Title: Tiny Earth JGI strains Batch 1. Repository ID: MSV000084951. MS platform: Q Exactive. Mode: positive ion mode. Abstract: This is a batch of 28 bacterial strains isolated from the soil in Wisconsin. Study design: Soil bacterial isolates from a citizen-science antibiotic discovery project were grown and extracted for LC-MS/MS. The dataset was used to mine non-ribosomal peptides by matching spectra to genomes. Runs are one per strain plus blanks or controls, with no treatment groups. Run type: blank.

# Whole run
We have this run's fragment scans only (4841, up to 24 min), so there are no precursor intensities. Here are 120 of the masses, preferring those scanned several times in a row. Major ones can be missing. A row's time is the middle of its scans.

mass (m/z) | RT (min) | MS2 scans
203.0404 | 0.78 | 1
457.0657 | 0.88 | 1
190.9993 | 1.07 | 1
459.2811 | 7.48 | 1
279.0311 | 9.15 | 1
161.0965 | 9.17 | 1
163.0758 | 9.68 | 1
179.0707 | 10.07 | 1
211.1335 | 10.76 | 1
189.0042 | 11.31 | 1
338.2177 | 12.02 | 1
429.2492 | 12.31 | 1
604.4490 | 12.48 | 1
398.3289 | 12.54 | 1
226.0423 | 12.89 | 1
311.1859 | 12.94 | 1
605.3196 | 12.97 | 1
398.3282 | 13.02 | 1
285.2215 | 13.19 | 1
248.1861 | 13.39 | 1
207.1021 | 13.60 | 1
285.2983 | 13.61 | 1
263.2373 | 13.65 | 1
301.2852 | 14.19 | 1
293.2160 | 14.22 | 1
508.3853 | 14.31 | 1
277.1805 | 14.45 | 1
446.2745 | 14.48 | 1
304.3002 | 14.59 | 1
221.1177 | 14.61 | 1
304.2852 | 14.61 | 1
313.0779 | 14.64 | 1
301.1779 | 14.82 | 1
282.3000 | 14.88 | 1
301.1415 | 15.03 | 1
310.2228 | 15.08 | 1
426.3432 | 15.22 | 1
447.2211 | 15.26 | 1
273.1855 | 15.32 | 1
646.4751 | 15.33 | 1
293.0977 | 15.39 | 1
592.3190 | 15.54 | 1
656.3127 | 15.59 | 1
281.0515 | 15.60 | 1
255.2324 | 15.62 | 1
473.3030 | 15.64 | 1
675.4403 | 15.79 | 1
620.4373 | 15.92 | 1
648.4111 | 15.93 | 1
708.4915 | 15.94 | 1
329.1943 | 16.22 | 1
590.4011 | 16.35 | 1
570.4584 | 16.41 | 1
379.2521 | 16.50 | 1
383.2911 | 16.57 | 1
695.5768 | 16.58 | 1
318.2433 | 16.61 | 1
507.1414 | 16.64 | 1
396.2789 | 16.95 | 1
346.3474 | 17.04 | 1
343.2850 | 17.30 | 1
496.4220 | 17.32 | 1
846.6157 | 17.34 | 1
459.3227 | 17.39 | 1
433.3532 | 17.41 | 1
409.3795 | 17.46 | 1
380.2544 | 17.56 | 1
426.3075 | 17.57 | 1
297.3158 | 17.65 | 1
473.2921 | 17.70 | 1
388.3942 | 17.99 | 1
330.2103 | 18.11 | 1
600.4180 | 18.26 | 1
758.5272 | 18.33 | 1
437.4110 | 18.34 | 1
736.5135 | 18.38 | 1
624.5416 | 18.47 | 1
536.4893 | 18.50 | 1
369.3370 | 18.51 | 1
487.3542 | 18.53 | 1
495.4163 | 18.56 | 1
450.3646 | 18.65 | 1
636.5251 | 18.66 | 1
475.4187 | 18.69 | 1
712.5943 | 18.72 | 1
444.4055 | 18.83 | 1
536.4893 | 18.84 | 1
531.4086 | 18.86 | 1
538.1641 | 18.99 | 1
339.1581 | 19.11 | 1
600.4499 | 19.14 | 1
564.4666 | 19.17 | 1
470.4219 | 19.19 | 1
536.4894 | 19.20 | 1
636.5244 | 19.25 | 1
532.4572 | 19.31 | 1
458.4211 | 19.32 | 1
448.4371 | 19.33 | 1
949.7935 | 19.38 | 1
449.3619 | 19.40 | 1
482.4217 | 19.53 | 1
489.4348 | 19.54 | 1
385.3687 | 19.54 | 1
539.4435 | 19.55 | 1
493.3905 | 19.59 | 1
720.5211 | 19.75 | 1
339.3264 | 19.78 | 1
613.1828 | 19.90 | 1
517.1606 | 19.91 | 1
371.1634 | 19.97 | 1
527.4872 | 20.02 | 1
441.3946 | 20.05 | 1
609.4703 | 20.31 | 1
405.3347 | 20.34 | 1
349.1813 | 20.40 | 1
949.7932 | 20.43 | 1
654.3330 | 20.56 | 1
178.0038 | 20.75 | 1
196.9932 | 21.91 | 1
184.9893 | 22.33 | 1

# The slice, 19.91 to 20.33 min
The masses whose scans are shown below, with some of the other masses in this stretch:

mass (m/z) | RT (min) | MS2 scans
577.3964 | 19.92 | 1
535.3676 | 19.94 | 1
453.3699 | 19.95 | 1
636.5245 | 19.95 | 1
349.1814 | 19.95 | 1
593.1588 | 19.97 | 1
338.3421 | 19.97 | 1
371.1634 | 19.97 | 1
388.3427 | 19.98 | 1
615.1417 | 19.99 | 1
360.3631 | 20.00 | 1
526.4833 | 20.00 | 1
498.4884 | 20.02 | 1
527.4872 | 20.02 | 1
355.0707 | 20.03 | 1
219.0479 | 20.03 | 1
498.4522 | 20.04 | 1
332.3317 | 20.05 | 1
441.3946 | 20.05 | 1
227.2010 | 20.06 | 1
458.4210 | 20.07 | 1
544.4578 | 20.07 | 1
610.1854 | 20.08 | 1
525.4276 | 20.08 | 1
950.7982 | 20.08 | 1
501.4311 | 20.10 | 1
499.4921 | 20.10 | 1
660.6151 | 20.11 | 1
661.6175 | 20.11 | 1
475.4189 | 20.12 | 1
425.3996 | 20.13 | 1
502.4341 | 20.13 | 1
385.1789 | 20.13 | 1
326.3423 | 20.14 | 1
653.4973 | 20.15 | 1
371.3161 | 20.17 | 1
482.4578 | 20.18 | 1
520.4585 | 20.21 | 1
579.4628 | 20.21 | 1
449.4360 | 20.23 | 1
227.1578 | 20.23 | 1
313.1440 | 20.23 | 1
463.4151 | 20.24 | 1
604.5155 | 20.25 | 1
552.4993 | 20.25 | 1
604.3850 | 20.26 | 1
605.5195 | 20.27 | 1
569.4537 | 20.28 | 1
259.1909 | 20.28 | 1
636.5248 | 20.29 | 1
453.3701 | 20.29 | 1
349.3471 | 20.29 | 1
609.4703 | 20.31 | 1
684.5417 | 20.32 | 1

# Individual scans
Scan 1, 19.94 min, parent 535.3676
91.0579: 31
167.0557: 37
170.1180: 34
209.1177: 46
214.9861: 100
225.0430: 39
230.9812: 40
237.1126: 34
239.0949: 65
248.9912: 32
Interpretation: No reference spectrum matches. No confident formula.

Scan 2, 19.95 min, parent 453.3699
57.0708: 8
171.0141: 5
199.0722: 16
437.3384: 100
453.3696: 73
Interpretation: Best formula C26H48N2O4 as [M+H]+; not identified further.
Peaks: 57.0708 C4H9+; 199.0722 C8H11N2O4+; 437.3384 C25H45N2O4+ (CH4 lost); 453.3696 C26H49N2O4+ precursor

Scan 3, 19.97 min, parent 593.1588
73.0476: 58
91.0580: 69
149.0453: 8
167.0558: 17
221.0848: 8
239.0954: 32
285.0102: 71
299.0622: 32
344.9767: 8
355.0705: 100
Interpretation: Likely siloxane background ion.

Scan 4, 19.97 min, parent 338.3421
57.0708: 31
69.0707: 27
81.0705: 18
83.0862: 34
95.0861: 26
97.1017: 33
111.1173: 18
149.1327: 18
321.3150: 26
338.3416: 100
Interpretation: C22H43NO, seen as [M+H]+: FA 22:1 amide. Compound class: fatty acid amide.
Peaks: 57.0708 C4H9+; 69.0707 C5H9+; 81.0705 C6H9+; 83.0862 C6H11+; 95.0861 C7H11+; 97.1017 C7H13+; 111.1173 C8H15+; 149.1327 C11H17+; 338.3416 C22H44NO+ precursor

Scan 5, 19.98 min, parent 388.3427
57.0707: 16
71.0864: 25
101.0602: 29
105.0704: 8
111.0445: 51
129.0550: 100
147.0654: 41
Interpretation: C22H42O4, seen as [M+NH4]+; assigned to Di(2-ethylhexyl) adipate, CCCCC(CC)COC(=O)CCCCC(=O)OCC(CC)CCCC. Likely class: Fatty Acyls.
Possible structures for C22H42O4 [M+NH4]+ (probability): Di(2-ethylhexyl) adipate, CCCCC(CC)COC(=O)CCCCC(=O)OCC(CC)CCCC, p=92%; other, p=8%
Peaks: 57.0707 C4H9+ (*CCCC); 71.0864 C5H11+; 101.0602 C5H9O2+; 105.0704 C8H9+; 111.0445 C6H7O2+; 129.0550 C6H9O3+; 147.0654 C6H11O4+

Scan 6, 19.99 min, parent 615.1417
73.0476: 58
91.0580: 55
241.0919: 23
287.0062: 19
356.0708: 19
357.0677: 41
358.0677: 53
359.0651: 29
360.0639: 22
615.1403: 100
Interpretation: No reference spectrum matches. No confident formula.

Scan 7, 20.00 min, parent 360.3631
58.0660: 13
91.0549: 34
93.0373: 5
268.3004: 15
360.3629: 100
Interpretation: Cetalkonium, CCCCCCCCCCCCCCCC[N+](C)(C)Cc1ccccc1 or a close isomer (C25H46N, [M]+).
Peaks: 58.0660 C3H8N+; 91.0549 C7H7+; 268.3004 C18H38N+ (C7H8 lost); 360.3629 C25H46N+ precursor

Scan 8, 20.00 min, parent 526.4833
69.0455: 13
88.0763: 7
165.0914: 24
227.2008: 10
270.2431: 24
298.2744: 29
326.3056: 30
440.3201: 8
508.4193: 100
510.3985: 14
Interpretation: Tentative composition C32H64NO4+.

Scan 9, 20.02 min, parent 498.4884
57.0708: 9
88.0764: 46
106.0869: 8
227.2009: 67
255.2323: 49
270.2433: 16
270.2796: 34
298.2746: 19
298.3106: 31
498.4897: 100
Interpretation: Tentative composition C31H64NO3+. This spectrum alone may not be enough to confirm it.
Peaks: 57.0708 C4H9+; 227.2009 C14H27O2+; 255.2323 C16H31O2+; 270.2433 C16H32NO2+; 270.2796 C17H36NO+; 298.2746 C18H36NO2+; 298.3106 C19H40NO+; 498.4897 C31H64NO3+ precursor

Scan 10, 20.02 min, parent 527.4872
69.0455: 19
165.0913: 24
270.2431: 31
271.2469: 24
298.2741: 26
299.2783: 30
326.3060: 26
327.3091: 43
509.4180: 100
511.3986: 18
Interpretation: Tentative composition C32H64NO4+. The selected precursor is its M+1 isotope peak.

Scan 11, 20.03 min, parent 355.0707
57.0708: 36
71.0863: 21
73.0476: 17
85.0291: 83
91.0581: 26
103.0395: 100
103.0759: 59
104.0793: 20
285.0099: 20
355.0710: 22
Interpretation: Likely siloxane background ion. A better scan would help confirm this.

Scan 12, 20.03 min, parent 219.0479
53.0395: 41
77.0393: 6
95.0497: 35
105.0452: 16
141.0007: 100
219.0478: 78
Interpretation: Ion C12H11O2S+, likely [M+H]+ of C12H10O2S; structure open. Likely class: Benzene and substituted derivatives.
Possible structures for C12H10O2S [M+H]+ (probability): Diphenylsulfone, O=S(=O)(c1ccccc1)c1ccccc1, p=45%; other, p=55%
Peaks: 53.0395 C4H5+; 77.0393 C6H5+; 95.0497 C6H7O+; 141.0007 C6H5O2S+ (C6H6 lost); 219.0478 C12H11O2S+ precursor

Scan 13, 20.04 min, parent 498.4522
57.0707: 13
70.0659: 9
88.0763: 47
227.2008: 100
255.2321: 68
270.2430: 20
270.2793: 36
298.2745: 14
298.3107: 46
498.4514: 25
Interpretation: Ion formula C30H60NO4+; adduct and structure open. Likely class: Fatty Acyls.
Peaks: 57.0707 C4H9+; 70.0659 C4H8N+; 88.0763 C4H10NO+; 227.2008 C14H27O2+; 255.2321 C16H31O2+; 270.2430 C16H32NO2+; 270.2793 C17H36NO+; 298.2745 C18H36NO2+; 298.3107 C19H40NO+; 498.4514 C30H60NO4+ precursor

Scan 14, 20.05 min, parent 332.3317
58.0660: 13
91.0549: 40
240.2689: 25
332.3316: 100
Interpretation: Benzyl-dimethyl-tetradecylammonium, CCCCCCCCCCCCCC[N+](C)(C)Cc1ccccc1 or a close isomer (C23H42N, [M]+). Likely class: Benzene and substituted derivatives.
Peaks: 58.0660 C3H8N+; 91.0549 C7H7+; 240.2689 C16H34N+ (C7H8 lost); 332.3316 C23H42N+ precursor

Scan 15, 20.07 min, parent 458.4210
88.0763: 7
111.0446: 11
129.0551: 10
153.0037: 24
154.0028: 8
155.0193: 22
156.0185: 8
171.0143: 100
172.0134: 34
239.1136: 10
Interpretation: Ion formula C27H56NO4+; adduct and structure open. Another ion of the same compound would help confirm this. Much of the strong signal is not assigned to this ion.

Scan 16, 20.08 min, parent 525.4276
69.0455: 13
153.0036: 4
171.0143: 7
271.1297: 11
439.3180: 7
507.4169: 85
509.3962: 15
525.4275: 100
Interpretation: Formula C30H56N2O5 ([M+H]+), rings plus double bonds: 4. No structure assigned.
Peaks: 69.0455 C3H5N2+; 271.1297 C12H19N2O5+; 439.3180 C24H43N2O5+ (C6H14 lost); 507.4169 C30H55N2O4+ (H2O lost); 509.3962 C29H53N2O5+ (CH4 lost); 525.4275 C30H57N2O5+ precursor

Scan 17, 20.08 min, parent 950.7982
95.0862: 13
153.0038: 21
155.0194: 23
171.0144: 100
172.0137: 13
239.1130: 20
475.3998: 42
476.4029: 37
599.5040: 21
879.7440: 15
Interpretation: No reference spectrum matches. No confident formula. By mass alone: 95.0862 C7H11+.

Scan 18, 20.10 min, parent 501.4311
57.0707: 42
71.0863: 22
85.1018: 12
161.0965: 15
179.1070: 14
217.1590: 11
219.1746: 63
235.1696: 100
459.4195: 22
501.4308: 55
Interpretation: Tentative composition C33H57O3+.
Peaks: 57.0707 C4H9+; 71.0863 C5H11+; 85.1018 C6H13+; 161.0965 C11H13O+; 179.1070 C11H15O2+; 217.1590 C15H21O+; 219.1746 C15H23O+; 235.1696 C15H23O2+; 501.4308 C33H57O3+ precursor

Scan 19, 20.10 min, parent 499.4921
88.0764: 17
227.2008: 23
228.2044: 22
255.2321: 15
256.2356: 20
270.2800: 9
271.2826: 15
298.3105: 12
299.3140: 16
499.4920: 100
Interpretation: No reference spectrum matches. No confident formula. By mass alone: 88.0764 C4H10NO+.

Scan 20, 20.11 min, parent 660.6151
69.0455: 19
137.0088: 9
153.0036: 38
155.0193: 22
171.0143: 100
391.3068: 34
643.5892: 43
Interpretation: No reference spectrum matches. No confident formula. Precursor loses NH3 to 643.5892. By mass alone: 69.0455 C3H5N2+.

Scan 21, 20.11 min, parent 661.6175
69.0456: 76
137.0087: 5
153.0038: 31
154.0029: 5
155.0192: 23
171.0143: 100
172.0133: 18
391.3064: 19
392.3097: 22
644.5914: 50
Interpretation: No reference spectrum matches. No confident formula. Precursor loses NH3 to 644.5914. By mass alone: 69.0456 C3H5N2+.

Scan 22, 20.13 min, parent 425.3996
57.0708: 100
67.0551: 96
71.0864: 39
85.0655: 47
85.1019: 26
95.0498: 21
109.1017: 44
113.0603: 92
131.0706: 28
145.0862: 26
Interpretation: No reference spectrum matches. No confident formula. By mass alone: 131.0706 C6H11O3+, 113.0603 C6H9O2+, 109.1017 C8H13+, 95.0498 C6H7O+, 85.1019 C6H13+, 85.0655 C5H9O+, 71.0864 C5H11+, 67.0551 C5H7+.

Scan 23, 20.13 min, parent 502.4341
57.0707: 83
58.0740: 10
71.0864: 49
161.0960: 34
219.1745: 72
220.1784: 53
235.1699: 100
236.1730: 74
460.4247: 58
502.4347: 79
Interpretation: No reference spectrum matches. No confident formula. Precursor loses C2H2O to 460.4247. By mass alone: 71.0864 C5H11+, 57.0707 C4H9+.

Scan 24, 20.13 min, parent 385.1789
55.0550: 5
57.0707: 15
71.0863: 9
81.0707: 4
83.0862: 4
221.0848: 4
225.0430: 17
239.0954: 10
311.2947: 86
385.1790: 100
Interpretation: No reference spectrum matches. No confident formula. By mass alone: 81.0707 C6H9+, 71.0863 C5H11+, 57.0707 C4H9+, 55.0550 C4H7+.

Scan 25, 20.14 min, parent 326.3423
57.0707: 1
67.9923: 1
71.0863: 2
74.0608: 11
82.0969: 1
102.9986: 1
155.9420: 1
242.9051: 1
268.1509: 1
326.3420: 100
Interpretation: Tentative composition C21H44NO+.
Peaks: 57.0707 C4H9+; 71.0863 C5H11+; 74.0608 C3H8NO+; 326.3420 C21H44NO+ precursor

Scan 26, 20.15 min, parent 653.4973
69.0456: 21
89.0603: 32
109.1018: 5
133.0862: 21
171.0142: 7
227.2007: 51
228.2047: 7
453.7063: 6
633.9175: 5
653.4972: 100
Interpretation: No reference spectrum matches. No confident formula. By mass alone: 109.1018 C8H13+, 89.0603 C4H9O2+, 69.0456 C3H5N2+. Possible markers: 89.0603 (polyethylene glycol unit).

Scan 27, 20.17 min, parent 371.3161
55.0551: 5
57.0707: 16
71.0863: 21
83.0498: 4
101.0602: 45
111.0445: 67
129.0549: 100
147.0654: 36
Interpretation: Level 2: Di(2-ethylhexyl) adipate | C22H42O4 | [M+H]+ | CCCCC(CC)COC(=O)CCCCC(=O)OCC(CC)CCCC. Class: Lipids and lipid-like molecules / Fatty Acyls.
Peaks: 55.0551 C4H7+; 57.0707 C4H9+ (*CCCC); 71.0863 C5H11+; 83.0498 C5H7O+; 101.0602 C5H9O2+; 111.0445 C6H7O2+; 129.0549 C6H9O3+; 147.0654 C6H11O4+

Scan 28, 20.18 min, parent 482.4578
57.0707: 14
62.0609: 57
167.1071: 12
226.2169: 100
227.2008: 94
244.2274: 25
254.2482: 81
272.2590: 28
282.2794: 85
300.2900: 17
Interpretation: Tentative composition C30H60NO3+. This spectrum alone may not be enough to confirm it.
Possible structures for C30H59NO3 [M+H]+ (probability): CCCCCCCCCCCCCCCC(=O)OCCNC(=O)CCCCCCCCCCC (in silico), p=12%; other, p=88%
Peaks: 57.0707 C4H9+; 62.0609 C2H8NO+; 167.1071 C10H15O2+; 226.2169 C14H28NO+; 227.2008 C14H27O2+; 244.2274 C14H30NO2+; 254.2482 C16H32NO+; 272.2590 C16H34NO2+; 282.2794 C18H36NO+; 300.2900 C18H38NO2+

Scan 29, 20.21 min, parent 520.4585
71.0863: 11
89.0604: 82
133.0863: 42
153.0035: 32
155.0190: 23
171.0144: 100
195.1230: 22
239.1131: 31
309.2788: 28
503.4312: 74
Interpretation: Tentative composition C29H62NO6+.
Peaks: 71.0863 C5H11+; 195.1230 C8H19O5+; 503.4312 C29H59O6+ (NH3 lost)

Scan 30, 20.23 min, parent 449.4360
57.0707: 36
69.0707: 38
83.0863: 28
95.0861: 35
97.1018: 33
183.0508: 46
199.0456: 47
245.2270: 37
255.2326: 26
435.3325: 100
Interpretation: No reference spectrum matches. No confident formula. By mass alone: 97.1018 C7H13+, 95.0861 C7H11+, 83.0863 C6H11+, 69.0707 C5H9+, 57.0707 C4H9+.

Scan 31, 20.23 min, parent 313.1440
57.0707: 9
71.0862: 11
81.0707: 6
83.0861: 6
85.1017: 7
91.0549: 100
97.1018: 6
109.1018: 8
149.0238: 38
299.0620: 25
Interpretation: Benzyl butyl phthalate, CCCCOC(=O)c1ccccc1C(=O)OCc1ccccc1 or a close isomer (C19H20O4, [M+H]+). Likely class: Benzene and substituted derivatives.
Possible structures for C19H20O4 [M+H]+ (probability): Benzyl butyl phthalate, CCCCOC(=O)c1ccccc1C(=O)OCc1ccccc1, p=44%; other, p=56%
Peaks: 57.0707 C4H9+; 71.0862 C5H11+; 81.0707 C6H9+; 83.0861 C6H11+; 85.1017 C6H13+; 91.0549 C7H7+; 97.1018 C7H13+; 109.1018 C8H13+; 149.0238 C8H5O3+

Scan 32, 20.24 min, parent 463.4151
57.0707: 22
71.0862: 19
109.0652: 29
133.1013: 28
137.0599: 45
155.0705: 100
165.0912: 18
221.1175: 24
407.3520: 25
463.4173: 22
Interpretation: Ion formula C30H55O3+; adduct and structure open.
Peaks: 57.0707 C4H9+; 71.0862 C5H11+; 109.0652 C7H9O+; 133.1013 C10H13+; 137.0599 C8H9O2+; 155.0705 C8H11O3+; 165.0912 C10H13O2+; 463.4173 C30H55O3+ precursor

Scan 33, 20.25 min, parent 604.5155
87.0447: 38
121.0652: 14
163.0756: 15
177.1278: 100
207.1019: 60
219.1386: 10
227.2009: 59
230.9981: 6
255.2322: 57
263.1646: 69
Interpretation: The ion is best explained as C34H70NO7+.
Peaks: 87.0447 C4H7O2+; 121.0652 C8H9O+; 163.0756 C10H11O2+; 177.1278 C12H17O+; 207.1019 C12H15O3+; 219.1386 C14H19O2+; 227.2009 C14H27O2+; 255.2322 C16H31O2+; 263.1646 C16H23O3+

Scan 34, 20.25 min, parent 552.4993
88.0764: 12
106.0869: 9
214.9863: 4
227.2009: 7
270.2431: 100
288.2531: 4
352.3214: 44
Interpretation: Ion C34H66NO4+, likely [M+H]+ of C34H65NO4; structure open. Likely class: Fatty Acyls.
Possible structures for C34H65NO4 [M+H]+ (probability): CCCCCCCCC=CCCCCCCCC(=O)OCCN(CCO)C(=O)CCCCCCCCCCC (in silico), p=19%; CCCCCCCCC=CCCCCCCCC(=O)N(CCO)CCOC(=O)CCCCCCCCCCC (in silico), p=3%; other, p=78%
Peaks: 88.0764 C4H10NO+; 106.0869 C4H12NO2+; 227.2009 C14H27O2+; 270.2431 C16H32NO2+; 352.3214 C22H42NO2+

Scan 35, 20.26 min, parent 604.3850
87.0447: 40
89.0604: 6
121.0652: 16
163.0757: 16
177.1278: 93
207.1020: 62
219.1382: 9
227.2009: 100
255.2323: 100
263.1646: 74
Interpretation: Tentatively Cc1cc(CCC(=O)OCCOCCOCCOC(=O)CCc2cc(C)c(O)c(C(C)(C)C)c2)cc(C(C)(C)C)c1O (C34H50O8, [M+NH4]+).
Possible structures for C34H50O8 [M+NH4]+ (probability): Cc1cc(CCC(=O)OCCOCCOCCOC(=O)CCc2cc(C)c(O)c(C(C)(C)C)c2)cc(C(C)(C)C)c1O, p=68%; other, p=32%
Peaks: 87.0447 C4H7O2+; 121.0652 C8H9O+; 163.0757 C10H11O2+; 177.1278 C12H17O+; 207.1020 C12H15O3+; 219.1382 C14H19O2+; 227.2009 C14H27O2+; 255.2323 C16H31O2+; 263.1646 C16H23O3+

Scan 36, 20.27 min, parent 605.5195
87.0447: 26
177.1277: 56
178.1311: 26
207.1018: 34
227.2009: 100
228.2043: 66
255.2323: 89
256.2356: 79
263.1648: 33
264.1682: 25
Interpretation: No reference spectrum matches. No confident formula. By mass alone: 87.0447 C4H7O2+.

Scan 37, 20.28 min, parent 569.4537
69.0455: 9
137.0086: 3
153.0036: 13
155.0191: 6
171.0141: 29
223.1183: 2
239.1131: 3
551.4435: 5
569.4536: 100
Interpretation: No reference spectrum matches. No confident formula. Precursor loses H2O to 551.4435. By mass alone: 69.0455 C3H5N2+.

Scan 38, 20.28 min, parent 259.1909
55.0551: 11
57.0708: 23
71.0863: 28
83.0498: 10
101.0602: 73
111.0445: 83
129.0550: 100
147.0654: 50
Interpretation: [M+H]+ of C14H26O4; probably Mono(2-ethylhexyl) adipate, CCCCC(CC)COC(=O)CCCCC(=O)O or a near isomer. Likely class: Fatty Acyls.
Possible structures for C14H26O4 [M+H]+ (probability): Mono(2-ethylhexyl) adipate, CCCCC(CC)COC(=O)CCCCC(=O)O, p=23%; Diisobutyl adipate, CC(C)COC(=O)CCCCC(=O)OCC(C)C, p=4%; other, p=73%
Peaks: 55.0551 C4H7+; 57.0708 C4H9+; 71.0863 C5H11+; 83.0498 C5H7O+; 101.0602 C5H9O2+; 111.0445 C6H7O2+; 129.0550 C6H9O3+; 147.0654 C6H11O4+

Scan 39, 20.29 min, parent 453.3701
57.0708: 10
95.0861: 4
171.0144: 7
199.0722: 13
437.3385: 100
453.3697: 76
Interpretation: Formula only (level 4): C26H48N2O4, [M+H]+.
Peaks: 57.0708 C4H9+; 95.0861 C7H11+; 199.0722 C8H11N2O4+; 437.3385 C25H45N2O4+ (CH4 lost); 453.3697 C26H49N2O4+ precursor

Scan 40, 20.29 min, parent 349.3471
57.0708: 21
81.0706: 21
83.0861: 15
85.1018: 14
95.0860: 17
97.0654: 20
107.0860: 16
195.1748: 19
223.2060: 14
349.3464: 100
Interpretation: Ion formula C24H45O+; adduct and structure open.
Peaks: 57.0708 C4H9+; 81.0706 C6H9+; 83.0861 C6H11+; 85.1018 C6H13+; 95.0860 C7H11+; 97.0654 C6H9O+; 107.0860 C8H11+; 195.1748 C13H23O+; 223.2060 C15H27O+; 349.3464 C24H45O+ precursor

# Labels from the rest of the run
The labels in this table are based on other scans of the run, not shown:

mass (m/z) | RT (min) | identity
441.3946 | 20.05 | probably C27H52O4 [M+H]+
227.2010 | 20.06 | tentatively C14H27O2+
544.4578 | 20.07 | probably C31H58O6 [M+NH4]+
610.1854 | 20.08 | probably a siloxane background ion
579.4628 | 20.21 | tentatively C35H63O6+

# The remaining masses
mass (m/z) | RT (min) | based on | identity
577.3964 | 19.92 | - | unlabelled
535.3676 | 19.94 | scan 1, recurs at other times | unlabelled (perhaps background, or a peak's tail)
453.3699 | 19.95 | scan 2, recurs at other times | probably C26H48N2O4 [M+H]+ (perhaps background, or a peak's tail)
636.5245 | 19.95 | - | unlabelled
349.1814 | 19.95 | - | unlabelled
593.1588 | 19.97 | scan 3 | probably a siloxane background ion
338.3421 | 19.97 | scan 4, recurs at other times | putatively FA 22:1 amide, C22H43NO [M+H]+, usually a lab contaminant (perhaps background, or a peak's tail)
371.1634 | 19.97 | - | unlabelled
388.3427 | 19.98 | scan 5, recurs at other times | Di(2-ethylhexyl) adipate, C22H42O4 [M+NH4]+, usually a lab contaminant (perhaps background, or a peak's tail)
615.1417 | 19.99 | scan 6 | unlabelled
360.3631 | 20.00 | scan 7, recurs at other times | Cetalkonium or an isomer, C25H46N [M]+, usually a lab contaminant (perhaps background, or a peak's tail)
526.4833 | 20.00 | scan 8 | tentatively C32H64NO4+
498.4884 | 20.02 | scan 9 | tentatively C31H64NO3+
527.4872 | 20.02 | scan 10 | perhaps an isotope peak of C32H64NO4+
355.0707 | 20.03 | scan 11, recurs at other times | probably a siloxane background ion (perhaps background, or a peak's tail)
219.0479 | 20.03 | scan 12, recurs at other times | probably C12H10O2S [M+H]+ (perhaps background, or a peak's tail)
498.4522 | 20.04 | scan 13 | C30H60NO4+
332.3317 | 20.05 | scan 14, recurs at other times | Benzyl-dimethyl-tetradecylammonium or an isomer, C23H42N [M]+, usually a lab contaminant (perhaps background, or a peak's tail)
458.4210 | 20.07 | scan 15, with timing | probably [M+NH4]+ of the molecule that gives 441.3946 (C27H52O4)
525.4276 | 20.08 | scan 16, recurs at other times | probably C30H56N2O5 [M+H]+ (perhaps background, or a peak's tail)
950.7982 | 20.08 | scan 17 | unlabelled
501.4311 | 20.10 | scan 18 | tentatively C33H57O3+
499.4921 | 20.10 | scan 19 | unlabelled
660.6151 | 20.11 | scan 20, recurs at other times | unlabelled (perhaps background, or a peak's tail)
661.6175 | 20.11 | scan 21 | unlabelled
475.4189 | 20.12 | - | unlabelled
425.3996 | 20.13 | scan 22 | unlabelled
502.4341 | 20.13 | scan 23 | unlabelled
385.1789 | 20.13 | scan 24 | unlabelled
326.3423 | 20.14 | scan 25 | tentatively C21H44NO+
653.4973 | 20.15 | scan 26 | unlabelled
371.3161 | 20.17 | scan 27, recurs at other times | putatively Di(2-ethylhexyl) adipate, C22H42O4 [M+H]+, usually a lab contaminant (perhaps background, or a peak's tail)
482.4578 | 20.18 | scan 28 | tentatively C30H60NO3+
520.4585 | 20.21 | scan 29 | tentatively C29H62NO6+
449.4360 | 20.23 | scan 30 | unlabelled
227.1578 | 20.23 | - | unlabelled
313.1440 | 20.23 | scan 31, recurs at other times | Benzyl butyl phthalate or an isomer, C19H20O4 [M+H]+, usually a lab contaminant (perhaps background, or a peak's tail)
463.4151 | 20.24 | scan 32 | C30H55O3+
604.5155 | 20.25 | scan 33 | C34H70NO7+
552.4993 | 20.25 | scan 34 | probably C34H65NO4 [M+H]+
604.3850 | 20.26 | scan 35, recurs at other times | tentatively Cc1cc(CCC(=O)OCCOCCOCCOC(=O)CCc2cc(C)c(O)c(C(C)(C)C)c2)cc(C(C)(C)C)c1O, C34H50O8 [M+NH4]+, usually a lab contaminant (perhaps background, or a peak's tail)
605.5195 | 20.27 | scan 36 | unlabelled
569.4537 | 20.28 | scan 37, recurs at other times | unlabelled (perhaps background, or a peak's tail)
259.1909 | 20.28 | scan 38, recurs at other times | likely Mono(2-ethylhexyl) adipate or an isomer, C14H26O4 [M+H]+, usually a lab contaminant (perhaps background, or a peak's tail)
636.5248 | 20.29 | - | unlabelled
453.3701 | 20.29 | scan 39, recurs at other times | probably C26H48N2O4 [M+H]+ (perhaps background, or a peak's tail)
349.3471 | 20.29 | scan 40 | C24H45O+
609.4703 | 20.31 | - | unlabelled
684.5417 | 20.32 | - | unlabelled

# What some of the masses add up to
- At 20.05 min, 2 masses probably come from one molecule, C27H52O4: 441.3946 [M+H]+ and 458.4210 [M+NH4]+.